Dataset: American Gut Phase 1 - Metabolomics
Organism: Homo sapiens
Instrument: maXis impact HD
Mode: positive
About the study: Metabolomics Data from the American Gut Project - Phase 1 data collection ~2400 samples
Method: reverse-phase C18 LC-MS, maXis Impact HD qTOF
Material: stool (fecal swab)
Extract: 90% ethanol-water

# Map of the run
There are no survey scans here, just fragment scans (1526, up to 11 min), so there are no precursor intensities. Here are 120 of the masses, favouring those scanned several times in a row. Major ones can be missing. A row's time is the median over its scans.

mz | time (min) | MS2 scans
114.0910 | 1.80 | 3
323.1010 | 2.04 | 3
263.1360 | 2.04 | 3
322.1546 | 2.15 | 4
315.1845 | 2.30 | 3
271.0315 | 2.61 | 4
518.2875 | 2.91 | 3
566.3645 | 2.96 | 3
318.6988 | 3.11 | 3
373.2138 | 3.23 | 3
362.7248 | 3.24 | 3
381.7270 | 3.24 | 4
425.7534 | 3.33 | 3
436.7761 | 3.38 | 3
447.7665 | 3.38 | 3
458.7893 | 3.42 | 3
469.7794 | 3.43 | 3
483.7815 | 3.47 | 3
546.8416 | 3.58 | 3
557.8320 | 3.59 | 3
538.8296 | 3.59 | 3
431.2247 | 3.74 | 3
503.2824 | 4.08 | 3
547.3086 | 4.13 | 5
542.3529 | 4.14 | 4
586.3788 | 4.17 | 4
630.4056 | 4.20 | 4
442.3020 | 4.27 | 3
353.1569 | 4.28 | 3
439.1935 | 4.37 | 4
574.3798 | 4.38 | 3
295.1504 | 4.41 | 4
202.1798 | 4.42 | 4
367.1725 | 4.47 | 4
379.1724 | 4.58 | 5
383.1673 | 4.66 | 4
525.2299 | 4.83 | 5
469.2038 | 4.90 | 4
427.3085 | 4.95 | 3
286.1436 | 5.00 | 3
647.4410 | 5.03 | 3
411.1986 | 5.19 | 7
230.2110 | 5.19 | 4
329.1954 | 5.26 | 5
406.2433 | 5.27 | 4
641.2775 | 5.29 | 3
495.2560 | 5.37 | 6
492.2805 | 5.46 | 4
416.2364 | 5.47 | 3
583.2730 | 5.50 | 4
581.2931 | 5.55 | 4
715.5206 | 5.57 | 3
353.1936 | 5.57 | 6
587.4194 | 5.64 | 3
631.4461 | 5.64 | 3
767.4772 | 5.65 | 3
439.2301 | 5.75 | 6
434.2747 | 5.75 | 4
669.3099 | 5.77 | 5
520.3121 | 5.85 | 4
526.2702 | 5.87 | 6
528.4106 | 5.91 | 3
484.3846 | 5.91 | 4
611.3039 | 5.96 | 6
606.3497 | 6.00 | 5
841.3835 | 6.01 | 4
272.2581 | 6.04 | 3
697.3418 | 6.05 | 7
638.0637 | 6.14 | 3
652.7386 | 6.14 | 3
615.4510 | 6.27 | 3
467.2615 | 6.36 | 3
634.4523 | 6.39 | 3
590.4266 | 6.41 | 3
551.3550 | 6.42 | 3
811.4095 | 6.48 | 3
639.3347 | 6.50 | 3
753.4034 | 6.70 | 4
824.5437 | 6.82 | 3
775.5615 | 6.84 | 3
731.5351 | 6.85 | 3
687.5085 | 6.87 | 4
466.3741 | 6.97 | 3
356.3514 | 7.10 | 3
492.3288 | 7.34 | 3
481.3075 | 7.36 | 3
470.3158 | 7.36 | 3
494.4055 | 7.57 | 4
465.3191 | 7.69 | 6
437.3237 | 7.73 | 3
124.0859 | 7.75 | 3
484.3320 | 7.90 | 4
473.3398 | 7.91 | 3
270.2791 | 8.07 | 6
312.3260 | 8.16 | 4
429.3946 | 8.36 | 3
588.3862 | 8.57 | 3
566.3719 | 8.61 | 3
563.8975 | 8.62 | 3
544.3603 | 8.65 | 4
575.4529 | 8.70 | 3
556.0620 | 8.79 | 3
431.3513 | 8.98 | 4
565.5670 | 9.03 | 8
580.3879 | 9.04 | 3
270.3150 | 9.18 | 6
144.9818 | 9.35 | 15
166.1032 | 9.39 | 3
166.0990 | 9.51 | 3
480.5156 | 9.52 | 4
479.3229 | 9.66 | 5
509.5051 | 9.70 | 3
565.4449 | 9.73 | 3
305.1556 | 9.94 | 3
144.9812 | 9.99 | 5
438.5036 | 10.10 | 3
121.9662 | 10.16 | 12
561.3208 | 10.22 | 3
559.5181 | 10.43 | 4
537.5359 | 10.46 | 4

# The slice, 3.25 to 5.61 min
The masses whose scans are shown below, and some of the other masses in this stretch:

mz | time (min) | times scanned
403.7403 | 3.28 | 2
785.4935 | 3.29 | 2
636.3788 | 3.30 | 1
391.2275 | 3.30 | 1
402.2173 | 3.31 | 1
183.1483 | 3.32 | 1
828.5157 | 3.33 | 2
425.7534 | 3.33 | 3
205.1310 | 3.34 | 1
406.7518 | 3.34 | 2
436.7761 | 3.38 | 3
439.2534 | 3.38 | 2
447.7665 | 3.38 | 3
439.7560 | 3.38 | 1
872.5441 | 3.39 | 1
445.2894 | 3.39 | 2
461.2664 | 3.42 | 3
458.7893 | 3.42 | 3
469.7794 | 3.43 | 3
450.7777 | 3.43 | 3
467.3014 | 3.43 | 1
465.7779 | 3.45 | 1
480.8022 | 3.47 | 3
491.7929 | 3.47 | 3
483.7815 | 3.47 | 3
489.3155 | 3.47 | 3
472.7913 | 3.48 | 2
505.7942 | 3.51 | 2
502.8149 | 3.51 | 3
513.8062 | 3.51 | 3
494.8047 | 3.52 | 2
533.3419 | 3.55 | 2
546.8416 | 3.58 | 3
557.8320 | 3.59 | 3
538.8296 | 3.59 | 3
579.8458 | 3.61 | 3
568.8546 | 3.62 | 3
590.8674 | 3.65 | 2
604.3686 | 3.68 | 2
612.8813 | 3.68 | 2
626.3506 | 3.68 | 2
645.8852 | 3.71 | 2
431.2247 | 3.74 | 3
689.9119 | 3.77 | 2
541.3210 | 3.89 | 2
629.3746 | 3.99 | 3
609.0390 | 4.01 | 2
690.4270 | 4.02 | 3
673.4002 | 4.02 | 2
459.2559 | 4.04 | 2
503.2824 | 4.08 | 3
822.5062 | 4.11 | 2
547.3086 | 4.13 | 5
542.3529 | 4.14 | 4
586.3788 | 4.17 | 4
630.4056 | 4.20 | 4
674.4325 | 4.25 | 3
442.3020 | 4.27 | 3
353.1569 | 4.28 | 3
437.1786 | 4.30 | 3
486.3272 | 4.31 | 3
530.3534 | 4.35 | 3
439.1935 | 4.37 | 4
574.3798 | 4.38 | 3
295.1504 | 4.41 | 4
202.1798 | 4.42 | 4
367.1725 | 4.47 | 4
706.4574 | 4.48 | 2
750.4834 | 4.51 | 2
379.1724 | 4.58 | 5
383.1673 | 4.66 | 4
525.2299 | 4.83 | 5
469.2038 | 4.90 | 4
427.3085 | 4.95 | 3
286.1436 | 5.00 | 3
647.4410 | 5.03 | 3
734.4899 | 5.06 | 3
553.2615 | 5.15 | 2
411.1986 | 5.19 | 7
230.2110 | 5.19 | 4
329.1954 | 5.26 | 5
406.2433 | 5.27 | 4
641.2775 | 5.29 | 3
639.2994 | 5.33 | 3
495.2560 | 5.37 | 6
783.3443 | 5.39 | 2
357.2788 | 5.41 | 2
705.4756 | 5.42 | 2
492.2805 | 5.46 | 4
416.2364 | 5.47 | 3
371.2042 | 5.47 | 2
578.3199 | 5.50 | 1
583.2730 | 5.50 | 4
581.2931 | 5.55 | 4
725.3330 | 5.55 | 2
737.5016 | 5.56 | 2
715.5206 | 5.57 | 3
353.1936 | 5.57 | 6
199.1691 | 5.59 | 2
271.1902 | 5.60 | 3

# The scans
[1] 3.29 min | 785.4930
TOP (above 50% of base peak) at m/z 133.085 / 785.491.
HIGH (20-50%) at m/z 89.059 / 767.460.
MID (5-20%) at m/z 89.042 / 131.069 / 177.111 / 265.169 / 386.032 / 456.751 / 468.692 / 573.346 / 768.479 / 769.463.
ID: [M+NH4]+ of C34H70O18, probably HO-PEG17-OH, OCCOCCOCCOCCOCCOCCOCCOCCOCCOCCOCCOCCOCCOCCOCCOCCOCCO. What was isolated is the M+1 isotope of that ion.

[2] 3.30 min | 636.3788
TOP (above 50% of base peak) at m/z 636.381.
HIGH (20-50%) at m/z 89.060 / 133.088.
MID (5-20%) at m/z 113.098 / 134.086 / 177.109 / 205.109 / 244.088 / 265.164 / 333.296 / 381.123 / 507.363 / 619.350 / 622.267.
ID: Best ion formula, uncertain: C27H58NO15+. This scan alone may not settle the call.

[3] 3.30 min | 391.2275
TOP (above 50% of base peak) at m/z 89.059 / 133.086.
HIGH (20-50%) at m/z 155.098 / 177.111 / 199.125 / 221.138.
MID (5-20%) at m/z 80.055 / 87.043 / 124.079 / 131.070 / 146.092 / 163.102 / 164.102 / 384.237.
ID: Likely magnesium adduct ion: MgC14H36N2O7Na+.

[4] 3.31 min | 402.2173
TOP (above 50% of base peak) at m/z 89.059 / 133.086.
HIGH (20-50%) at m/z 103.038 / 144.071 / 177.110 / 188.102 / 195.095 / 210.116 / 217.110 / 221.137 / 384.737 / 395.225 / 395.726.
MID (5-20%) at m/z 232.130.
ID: Small ions: 103.038 C4H7O3+, 89.059 C4H9O2+. Possible markers: 89.059 (polyethylene glycol unit). Formula: undetermined. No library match.

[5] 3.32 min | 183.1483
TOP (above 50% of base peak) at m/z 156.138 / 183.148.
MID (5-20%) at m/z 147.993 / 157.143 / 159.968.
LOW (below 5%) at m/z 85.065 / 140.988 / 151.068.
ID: Ion C10H19N2O+, likely [M+H]+ of C10H18N2O; structure open.
Fragment ions:
- 156.138 C9H18NO+ (HCN lost)
- 183.148 precursor

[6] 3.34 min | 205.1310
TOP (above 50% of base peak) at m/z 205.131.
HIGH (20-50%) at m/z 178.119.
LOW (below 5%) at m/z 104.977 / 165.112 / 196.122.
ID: Appears at about the same time as scan 5, and the two masses fit one molecule, C10H18N2O, as [M+H]+ there and [M+Na]+ here. That would make the ion C10H18N2NaO+.
Fragment ions:
- 178.119 C9H17NNaO+ (HCN lost)
- 205.131 precursor

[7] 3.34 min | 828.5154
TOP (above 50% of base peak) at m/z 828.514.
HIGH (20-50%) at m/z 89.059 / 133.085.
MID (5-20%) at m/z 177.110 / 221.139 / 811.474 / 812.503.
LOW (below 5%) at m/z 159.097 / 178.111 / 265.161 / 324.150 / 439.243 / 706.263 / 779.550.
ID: Best ion formula, uncertain: C36H78NO19+. This scan alone may not settle the call.

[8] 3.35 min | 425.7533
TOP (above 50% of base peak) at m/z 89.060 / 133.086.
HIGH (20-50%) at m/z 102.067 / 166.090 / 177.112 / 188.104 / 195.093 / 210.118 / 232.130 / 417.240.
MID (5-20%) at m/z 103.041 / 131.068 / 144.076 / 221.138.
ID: Small ions: 144.076 C5H10N3O2+, 89.060 C4H9O2+. Possible markers: 89.060 (polyethylene glycol unit). Formula: undetermined. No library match.

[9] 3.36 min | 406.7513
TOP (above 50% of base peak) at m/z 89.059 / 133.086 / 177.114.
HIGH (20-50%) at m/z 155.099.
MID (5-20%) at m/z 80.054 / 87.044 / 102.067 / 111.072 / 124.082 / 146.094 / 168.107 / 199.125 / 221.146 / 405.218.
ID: Small ions: 89.059 C4H9O2+, 87.044 C4H7O2+. Possible markers: 89.059 (polyethylene glycol unit). Formula: undetermined. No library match.

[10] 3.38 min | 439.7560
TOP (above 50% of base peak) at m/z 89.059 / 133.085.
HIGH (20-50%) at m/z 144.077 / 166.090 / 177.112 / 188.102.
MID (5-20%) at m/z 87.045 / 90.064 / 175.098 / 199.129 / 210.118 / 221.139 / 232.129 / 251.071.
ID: Small ions: 89.059 C4H9O2+, 87.045 C4H7O2+. Possible markers: 89.059 (polyethylene glycol unit). Formula: undetermined. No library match.

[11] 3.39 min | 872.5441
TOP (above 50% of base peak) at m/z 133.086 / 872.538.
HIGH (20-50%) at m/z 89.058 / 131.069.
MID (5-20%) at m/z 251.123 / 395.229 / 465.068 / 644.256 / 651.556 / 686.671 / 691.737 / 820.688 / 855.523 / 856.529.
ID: Best ion formula, uncertain: C38H82NO20+. This scan alone may not settle the call.

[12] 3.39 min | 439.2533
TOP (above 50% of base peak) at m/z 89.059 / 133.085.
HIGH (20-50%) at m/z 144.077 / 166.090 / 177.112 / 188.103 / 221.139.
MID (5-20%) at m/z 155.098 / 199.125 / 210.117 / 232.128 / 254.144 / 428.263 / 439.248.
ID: Best ion formula, uncertain: C20H39O10+. This ion alone may not settle the call.
Fragment ions:
- 89.059 C4H9O2+
- 439.248 precursor

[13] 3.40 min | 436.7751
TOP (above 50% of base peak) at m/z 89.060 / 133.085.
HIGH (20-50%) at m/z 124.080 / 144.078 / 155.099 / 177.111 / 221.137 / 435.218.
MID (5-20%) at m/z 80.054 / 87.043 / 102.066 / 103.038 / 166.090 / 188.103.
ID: Small ions: 103.038 C4H7O3+, 89.060 C4H9O2+, 87.043 C4H7O2+. Possible markers: 89.060 (polyethylene glycol unit). Formula: undetermined. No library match.

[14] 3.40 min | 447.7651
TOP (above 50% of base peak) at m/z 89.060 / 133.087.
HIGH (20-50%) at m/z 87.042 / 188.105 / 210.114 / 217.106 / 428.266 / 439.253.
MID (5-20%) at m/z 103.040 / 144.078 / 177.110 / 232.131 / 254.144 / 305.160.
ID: Small ions: 89.060 C4H9O2+. Possible markers: 89.060 (polyethylene glycol unit). Formula: undetermined. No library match.

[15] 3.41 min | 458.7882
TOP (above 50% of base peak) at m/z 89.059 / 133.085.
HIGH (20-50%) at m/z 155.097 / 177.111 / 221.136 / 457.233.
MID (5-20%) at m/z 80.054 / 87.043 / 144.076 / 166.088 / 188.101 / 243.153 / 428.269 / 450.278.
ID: Small ions: 144.076 C5H10N3O2+, 89.059 C4H9O2+. Possible markers: 89.059 (polyethylene glycol unit). Formula: undetermined. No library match.

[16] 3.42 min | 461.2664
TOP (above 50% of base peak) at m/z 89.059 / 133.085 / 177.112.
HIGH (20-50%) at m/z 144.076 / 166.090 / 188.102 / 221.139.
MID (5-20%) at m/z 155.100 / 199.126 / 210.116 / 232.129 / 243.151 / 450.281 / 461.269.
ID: Small ions: 89.059 C4H9O2+. Possible markers: 89.059 (polyethylene glycol unit). Formula: undetermined. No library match.

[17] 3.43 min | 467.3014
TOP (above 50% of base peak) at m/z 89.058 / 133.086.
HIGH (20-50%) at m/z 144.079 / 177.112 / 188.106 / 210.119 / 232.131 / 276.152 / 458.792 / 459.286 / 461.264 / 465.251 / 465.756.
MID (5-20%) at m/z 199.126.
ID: Best ion formula, uncertain: C26H43O7+. This scan alone may not settle the call.

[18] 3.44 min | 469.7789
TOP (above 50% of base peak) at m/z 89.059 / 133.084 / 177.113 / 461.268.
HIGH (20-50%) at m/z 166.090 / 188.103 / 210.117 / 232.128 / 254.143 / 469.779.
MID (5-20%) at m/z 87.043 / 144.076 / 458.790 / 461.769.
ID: Small ions: 144.076 C5H10N3O2+, 89.059 C4H9O2+, 87.043 C4H7O2+. Possible markers: 89.059 (polyethylene glycol unit). Formula: undetermined. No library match.

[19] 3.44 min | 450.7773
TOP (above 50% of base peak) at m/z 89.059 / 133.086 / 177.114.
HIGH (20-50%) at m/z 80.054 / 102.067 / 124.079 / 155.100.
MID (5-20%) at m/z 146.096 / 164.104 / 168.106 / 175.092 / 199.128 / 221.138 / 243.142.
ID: Small ions: 146.096 C10H12N+, 89.059 C4H9O2+. Possible markers: 89.059 (polyethylene glycol unit). Formula: undetermined. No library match.

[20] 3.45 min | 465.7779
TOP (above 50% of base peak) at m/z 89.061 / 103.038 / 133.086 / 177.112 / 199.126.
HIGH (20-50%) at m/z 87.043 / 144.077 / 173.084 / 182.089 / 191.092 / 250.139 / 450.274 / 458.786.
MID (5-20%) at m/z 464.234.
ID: Small ions: 103.038 C4H7O3+, 89.061 C4H9O2+. Possible markers: 89.061 (polyethylene glycol unit). Formula: undetermined. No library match.

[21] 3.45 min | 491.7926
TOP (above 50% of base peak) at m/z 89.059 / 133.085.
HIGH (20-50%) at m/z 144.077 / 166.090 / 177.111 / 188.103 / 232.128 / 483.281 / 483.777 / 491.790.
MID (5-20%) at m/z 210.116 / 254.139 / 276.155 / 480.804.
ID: Small ions: 89.059 C4H9O2+. Possible markers: 89.059 (polyethylene glycol unit). Formula: undetermined. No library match.

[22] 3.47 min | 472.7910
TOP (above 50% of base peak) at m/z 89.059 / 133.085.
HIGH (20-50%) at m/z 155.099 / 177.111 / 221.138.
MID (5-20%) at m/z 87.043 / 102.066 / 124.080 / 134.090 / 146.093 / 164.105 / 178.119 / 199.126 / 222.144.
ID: Small ions: 89.059 C4H9O2+, 87.043 C4H7O2+. Possible markers: 89.059 (polyethylene glycol unit). Formula: undetermined. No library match.

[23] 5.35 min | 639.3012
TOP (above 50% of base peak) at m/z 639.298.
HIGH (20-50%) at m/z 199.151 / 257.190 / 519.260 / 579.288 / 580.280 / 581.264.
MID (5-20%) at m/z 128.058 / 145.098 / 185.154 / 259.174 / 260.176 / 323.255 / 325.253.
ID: Best ion formula, uncertain: C30H48NaO13+. This scan alone may not settle the call.

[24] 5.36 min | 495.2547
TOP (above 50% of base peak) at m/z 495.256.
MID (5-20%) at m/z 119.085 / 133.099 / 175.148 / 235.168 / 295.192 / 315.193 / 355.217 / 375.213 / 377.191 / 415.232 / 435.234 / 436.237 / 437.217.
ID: Best ion formula, uncertain: C24H40NaO9+. This scan alone may not settle the call.

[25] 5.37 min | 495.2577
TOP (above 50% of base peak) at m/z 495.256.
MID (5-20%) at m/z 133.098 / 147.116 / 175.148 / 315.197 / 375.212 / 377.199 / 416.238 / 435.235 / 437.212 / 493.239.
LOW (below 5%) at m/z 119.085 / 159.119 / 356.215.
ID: Best ion formula, uncertain: C26H39O9+. This scan alone may not settle the call.

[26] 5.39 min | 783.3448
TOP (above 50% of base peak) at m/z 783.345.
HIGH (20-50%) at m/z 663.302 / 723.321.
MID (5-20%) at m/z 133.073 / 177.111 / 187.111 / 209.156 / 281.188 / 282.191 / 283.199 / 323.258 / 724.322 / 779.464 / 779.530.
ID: Best ion formula, uncertain: C36H56NaO17+. This scan alone may not settle the call.

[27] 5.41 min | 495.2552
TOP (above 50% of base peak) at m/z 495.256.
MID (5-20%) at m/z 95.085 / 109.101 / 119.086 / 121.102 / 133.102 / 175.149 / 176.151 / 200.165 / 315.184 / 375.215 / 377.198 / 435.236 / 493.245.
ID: Best ion formula, uncertain: C24H40NaO9+. This scan alone may not settle the call.

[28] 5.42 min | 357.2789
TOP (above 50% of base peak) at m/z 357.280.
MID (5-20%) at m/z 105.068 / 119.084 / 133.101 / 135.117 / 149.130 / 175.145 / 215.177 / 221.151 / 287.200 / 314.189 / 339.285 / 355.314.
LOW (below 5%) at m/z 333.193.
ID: The ion is C24H37O2+.

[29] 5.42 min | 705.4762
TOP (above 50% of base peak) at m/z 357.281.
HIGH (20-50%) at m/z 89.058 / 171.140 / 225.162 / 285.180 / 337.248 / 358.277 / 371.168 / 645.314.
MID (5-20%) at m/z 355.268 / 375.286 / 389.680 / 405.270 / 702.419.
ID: Formula: undetermined. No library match.

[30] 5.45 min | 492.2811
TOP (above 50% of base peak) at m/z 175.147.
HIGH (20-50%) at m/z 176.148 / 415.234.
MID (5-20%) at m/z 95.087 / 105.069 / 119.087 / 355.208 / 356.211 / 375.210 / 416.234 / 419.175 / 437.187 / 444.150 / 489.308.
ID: Ion C23H42NO10+, likely [M+NH4]+ of C23H38O10; structure open. This scan alone may not settle the call.
Fragment ions:
- 105.069 C8H9+
- 175.147 C13H19+
- 415.234 C21H35O8+ (C2H7NO2 lost)

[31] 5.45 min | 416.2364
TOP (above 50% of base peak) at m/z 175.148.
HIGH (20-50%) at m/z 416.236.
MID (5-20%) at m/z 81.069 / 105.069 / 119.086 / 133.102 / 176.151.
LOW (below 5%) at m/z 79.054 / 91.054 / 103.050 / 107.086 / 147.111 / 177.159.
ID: Tentatively Cc1cc(C(C)(C)C)cc(C)c1CN1CCN(c2ccc(S(N)(=O)=O)cc2)CC1 (C23H33N3O2S, [M+H]+).
Fragment ions:
- 81.069 C6H9+
- 91.054 C7H7+
- 103.050 C3H7N2O2+
- 105.069 C8H9+
- 107.086 C8H11+
- 119.086 C9H11+
- 175.148 C13H19+
- 416.236 precursor
Ranked candidates for C23H33N3O2S [M+H]+:
- Cc1cc(C(C)(C)C)cc(C)c1CN1CCN(c2ccc(S(N)(=O)=O)cc2)CC1 0.51
- none of these 0.49

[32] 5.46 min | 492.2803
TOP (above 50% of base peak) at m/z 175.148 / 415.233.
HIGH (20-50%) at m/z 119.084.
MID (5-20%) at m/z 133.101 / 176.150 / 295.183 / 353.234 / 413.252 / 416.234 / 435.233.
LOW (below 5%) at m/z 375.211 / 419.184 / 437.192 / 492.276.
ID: Ion C23H42NO10+, likely [M+NH4]+ of C23H38O10; structure open. Likely class: Carboxylic acids and derivatives.
Fragment ions:
- 119.084 C9H11+
- 175.148 C13H19+
- 353.234 C20H33O5+
- 413.252 C22H37O7+ (CH5NO3 lost)
- 415.233 C21H35O8+ (C2H7NO2 lost)
- 492.276 precursor
Ranked candidates for C23H38O10 [M+NH4]+:
- (4,6,7,9-tetraacetyloxy-5-propyldecan-2-yl) acetate, CCCC(C(CC(C)OC(C)=O)OC(C)=O)C(OC(C)=O)C(CC(C)OC(C)=O)OC(C)=O 0.09
- CCCC(CC(CC(CC(CC(C)OC(C)=O)OC(C)=O)OC(C)=O)OC(C)=O)OC(C)=O (in silico) 0.05
- none of these 0.86

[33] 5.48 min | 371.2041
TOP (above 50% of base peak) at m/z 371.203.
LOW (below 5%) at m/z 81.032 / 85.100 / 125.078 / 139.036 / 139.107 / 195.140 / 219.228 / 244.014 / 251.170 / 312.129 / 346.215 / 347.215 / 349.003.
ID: Precursor loses C3H9N to 312.129. Small ions: 85.100 C6H13+. Formula: undetermined. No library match.

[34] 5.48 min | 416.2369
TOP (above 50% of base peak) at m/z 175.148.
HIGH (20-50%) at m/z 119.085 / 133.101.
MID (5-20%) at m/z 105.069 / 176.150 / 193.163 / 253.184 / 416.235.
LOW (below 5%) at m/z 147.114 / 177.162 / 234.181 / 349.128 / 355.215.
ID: Tentatively Cc1cc(C(C)(C)C)cc(C)c1CN1CCN(c2ccc(S(N)(=O)=O)cc2)CC1 (C23H33N3O2S, [M+H]+).
Fragment ions:
- 119.085 C9H11+
- 175.148 C13H19+
- 416.235 precursor
Ranked candidates for C23H33N3O2S [M+H]+:
- Cc1cc(C(C)(C)C)cc(C)c1CN1CCN(c2ccc(S(N)(=O)=O)cc2)CC1 0.50
- none of these 0.50

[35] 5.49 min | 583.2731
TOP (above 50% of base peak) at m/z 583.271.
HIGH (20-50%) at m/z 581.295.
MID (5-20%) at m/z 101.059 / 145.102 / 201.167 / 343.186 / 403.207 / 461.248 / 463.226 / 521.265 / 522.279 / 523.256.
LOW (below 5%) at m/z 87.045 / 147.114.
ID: Best ion formula, uncertain: C27H44NaO12+. This scan alone may not settle the call.

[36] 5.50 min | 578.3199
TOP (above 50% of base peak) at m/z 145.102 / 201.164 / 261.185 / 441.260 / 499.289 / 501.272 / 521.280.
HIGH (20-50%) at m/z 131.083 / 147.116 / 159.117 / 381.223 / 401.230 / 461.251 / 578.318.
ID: Best ion formula, uncertain: C27H48NO12+. This scan alone may not settle the call.
Fragment ions:
- 145.102 C11H13+
- 147.116 C11H15+
- 159.117 C12H15+
- 201.164 C15H21+
- 261.185 C17H25O2+
- 401.230 C24H33O5+
- 461.251 C26H37O7+
- 499.289 C26H43O9+ (CH5NO3 lost)
- 521.280 C24H43NO11+•
- 578.318 precursor

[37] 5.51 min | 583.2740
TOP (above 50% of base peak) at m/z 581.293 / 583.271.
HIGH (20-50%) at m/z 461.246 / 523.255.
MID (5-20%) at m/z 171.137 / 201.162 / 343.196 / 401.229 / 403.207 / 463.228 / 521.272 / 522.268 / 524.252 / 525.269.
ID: Best ion formula, uncertain: C27H44NaO12+. This scan alone may not settle the call.

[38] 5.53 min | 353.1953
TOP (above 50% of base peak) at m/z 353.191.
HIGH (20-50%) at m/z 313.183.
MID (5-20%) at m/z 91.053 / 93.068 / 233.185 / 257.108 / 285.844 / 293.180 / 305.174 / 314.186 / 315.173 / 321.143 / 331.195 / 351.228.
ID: Best ion formula, uncertain: C17H30NaO6+. This scan alone may not settle the call.

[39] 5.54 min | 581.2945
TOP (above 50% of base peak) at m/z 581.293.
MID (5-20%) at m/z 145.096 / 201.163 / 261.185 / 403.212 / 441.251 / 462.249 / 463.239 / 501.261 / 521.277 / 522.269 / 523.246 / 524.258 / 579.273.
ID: Best ion formula, uncertain: C28H46NaO11+. This scan alone may not settle the call.

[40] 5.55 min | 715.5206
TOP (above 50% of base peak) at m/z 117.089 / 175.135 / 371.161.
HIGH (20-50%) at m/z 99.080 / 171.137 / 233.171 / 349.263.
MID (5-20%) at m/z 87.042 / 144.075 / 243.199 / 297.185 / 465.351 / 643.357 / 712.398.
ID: The ion is C36H75O13+. This scan alone may not settle the call. Much of the strong signal is not assigned to this ion.

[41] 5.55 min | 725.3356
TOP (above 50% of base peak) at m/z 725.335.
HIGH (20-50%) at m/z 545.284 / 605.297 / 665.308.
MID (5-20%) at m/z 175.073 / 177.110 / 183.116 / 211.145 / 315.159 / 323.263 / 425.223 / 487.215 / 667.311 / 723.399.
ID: Best ion formula, uncertain: C34H54NaO15+. This scan alone may not settle the call.

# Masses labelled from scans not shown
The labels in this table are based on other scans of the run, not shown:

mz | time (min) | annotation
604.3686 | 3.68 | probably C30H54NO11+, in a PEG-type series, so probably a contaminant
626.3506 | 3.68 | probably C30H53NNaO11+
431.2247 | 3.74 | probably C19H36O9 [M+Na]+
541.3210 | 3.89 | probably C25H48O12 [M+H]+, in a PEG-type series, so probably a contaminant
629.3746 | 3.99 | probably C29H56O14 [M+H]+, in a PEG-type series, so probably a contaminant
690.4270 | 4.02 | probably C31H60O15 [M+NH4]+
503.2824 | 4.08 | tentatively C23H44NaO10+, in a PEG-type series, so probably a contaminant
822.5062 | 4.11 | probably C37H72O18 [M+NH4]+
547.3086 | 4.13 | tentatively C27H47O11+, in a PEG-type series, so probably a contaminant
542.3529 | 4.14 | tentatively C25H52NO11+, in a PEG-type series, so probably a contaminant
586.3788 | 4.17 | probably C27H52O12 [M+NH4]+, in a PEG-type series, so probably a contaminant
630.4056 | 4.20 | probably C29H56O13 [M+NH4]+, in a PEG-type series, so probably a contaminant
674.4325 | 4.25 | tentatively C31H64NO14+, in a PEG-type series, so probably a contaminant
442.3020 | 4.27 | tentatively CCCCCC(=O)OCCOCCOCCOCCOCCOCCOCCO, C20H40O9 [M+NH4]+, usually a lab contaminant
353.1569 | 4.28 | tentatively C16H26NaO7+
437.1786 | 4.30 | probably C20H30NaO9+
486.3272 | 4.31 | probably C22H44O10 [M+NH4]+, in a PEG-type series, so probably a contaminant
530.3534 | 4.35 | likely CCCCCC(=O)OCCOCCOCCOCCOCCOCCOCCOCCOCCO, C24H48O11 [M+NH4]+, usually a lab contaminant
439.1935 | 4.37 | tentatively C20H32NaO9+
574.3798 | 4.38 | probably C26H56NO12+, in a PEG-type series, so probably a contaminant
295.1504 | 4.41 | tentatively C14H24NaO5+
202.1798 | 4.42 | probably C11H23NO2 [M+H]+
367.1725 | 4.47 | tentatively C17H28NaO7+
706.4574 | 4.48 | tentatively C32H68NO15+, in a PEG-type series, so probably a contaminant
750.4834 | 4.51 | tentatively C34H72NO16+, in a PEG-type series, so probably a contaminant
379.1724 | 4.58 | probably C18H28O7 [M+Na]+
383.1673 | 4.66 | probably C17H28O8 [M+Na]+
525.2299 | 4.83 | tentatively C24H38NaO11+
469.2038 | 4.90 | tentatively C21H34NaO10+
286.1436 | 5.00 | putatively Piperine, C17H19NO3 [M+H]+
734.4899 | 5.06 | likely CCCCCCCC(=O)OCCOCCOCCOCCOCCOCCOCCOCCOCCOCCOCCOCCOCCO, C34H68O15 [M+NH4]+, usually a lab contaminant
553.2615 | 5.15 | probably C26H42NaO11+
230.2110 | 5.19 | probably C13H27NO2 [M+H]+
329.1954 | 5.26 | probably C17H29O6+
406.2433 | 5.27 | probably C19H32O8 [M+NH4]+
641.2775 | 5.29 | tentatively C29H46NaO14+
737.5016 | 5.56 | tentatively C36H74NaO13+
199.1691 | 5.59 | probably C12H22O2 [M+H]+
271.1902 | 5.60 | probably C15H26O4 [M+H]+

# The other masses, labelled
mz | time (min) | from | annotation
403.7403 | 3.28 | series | likely a PEG-type polymer or detergent, one of a series 44.026 Da apart in neutral mass
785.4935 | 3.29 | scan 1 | perhaps an isotope peak of C34H74NO18+
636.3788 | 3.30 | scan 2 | tentatively C27H58NO15+
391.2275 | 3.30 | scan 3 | probably a magnesium adduct ion
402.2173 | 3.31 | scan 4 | no label
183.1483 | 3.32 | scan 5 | probably C10H18N2O [M+H]+
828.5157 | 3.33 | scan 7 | tentatively C36H78NO19+
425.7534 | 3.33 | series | likely a PEG-type polymer or detergent, one of a series 44.026 Da apart in neutral mass
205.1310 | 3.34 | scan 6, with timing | probably [M+Na]+ of the molecule that gives 183.1483 (C10H18N2O)
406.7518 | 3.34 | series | likely a PEG-type polymer or detergent, one of a series 44.026 Da apart in neutral mass
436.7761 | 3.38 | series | likely a PEG-type polymer or detergent, one of a series 44.026 Da apart in neutral mass
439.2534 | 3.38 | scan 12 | tentatively C20H39O10+
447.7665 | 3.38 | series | likely a PEG-type polymer or detergent, one of a series 44.026 Da apart in neutral mass
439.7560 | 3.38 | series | likely a PEG-type polymer or detergent, one of a series 44.026 Da apart in neutral mass
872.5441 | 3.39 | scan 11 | tentatively C38H82NO20+
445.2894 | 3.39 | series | likely a PEG-type polymer or detergent, one of a series 44.026 Da apart in neutral mass
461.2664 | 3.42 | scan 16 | no label
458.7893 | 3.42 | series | likely a PEG-type polymer or detergent, one of a series 44.026 Da apart in neutral mass
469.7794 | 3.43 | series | likely a PEG-type polymer or detergent, one of a series 44.026 Da apart in neutral mass
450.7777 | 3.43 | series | likely a PEG-type polymer or detergent, one of a series 44.026 Da apart in neutral mass
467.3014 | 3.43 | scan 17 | tentatively C26H43O7+, in a PEG-type series, so probably a contaminant
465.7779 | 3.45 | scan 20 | no label
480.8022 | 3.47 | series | likely a PEG-type polymer or detergent, one of a series 44.026 Da apart in neutral mass
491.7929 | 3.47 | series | likely a PEG-type polymer or detergent, one of a series 44.026 Da apart in neutral mass
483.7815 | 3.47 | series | likely a PEG-type polymer or detergent, one of a series 44.026 Da apart in neutral mass
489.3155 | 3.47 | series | likely a PEG-type polymer or detergent, one of a series 44.026 Da apart in neutral mass
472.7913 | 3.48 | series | likely a PEG-type polymer or detergent, one of a series 44.026 Da apart in neutral mass
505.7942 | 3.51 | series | likely a PEG-type polymer or detergent, one of a series 44.026 Da apart in neutral mass
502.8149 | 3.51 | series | likely a PEG-type polymer or detergent, one of a series 44.026 Da apart in neutral mass
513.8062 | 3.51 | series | likely a PEG-type polymer or detergent, one of a series 44.026 Da apart in neutral mass
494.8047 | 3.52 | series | likely a PEG-type polymer or detergent, one of a series 44.026 Da apart in neutral mass
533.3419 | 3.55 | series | likely a PEG-type polymer or detergent, one of a series 44.026 Da apart in neutral mass
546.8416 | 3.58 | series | likely a PEG-type polymer or detergent, one of a series 44.026 Da apart in neutral mass
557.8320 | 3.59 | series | likely a PEG-type polymer or detergent, one of a series 44.026 Da apart in neutral mass
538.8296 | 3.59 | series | likely a PEG-type polymer or detergent, one of a series 44.026 Da apart in neutral mass
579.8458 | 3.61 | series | likely a PEG-type polymer or detergent, one of a series 44.026 Da apart in neutral mass
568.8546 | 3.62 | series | likely a PEG-type polymer or detergent, one of a series 44.026 Da apart in neutral mass
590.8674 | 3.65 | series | likely a PEG-type polymer or detergent, one of a series 44.026 Da apart in neutral mass
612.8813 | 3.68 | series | likely a PEG-type polymer or detergent, one of a series 44.026 Da apart in neutral mass
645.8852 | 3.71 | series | likely a PEG-type polymer or detergent, one of a series 44.026 Da apart in neutral mass
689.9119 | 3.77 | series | likely a PEG-type polymer or detergent, one of a series 44.026 Da apart in neutral mass
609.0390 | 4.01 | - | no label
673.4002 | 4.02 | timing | probably [M+H]+ of the molecule that gives 690.4270 (C31H60O15)
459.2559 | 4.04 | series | likely a PEG-type polymer or detergent, one of a series 44.026 Da apart in neutral mass
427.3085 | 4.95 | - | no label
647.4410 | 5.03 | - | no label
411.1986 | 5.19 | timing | probably [M+Na]+ of the molecule that gives 406.2433 (C19H32O8)
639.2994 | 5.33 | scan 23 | tentatively C30H48NaO13+
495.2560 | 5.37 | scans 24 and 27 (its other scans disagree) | tentatively C24H40NaO9+
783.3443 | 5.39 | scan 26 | tentatively C36H56NaO17+
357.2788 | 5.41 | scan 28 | probably C24H37O2+
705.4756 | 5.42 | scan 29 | no label
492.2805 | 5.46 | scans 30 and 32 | probably C23H38O10 [M+NH4]+
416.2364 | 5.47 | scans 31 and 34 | tentatively Cc1cc(C(C)(C)C)cc(C)c1CN1CCN(c2ccc(S(N)(=O)=O)cc2)CC1, C23H33N3O2S [M+H]+
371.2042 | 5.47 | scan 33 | no label
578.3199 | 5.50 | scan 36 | tentatively C27H48NO12+
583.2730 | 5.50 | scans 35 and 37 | tentatively C27H44NaO12+
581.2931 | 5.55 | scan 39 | tentatively C28H46NaO11+
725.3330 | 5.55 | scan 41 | tentatively C34H54NaO15+
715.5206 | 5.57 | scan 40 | probably C36H75O13+ (the spectrum may be mixed)
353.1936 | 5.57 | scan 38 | tentatively C17H30NaO6+

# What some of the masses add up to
- At 3.32 min, 2 masses probably come from one molecule, C10H18N2O: 183.1483 [M+H]+ and 205.1310 [M+Na]+.
- At 4.02 min, 2 masses probably come from one molecule, C31H60O15: 690.4270 [M+NH4]+ and 673.4002 [M+H]+.
- At 5.27 min, 2 masses probably come from one molecule, C19H32O8: 406.2433 [M+NH4]+ and 411.1986 [M+Na]+.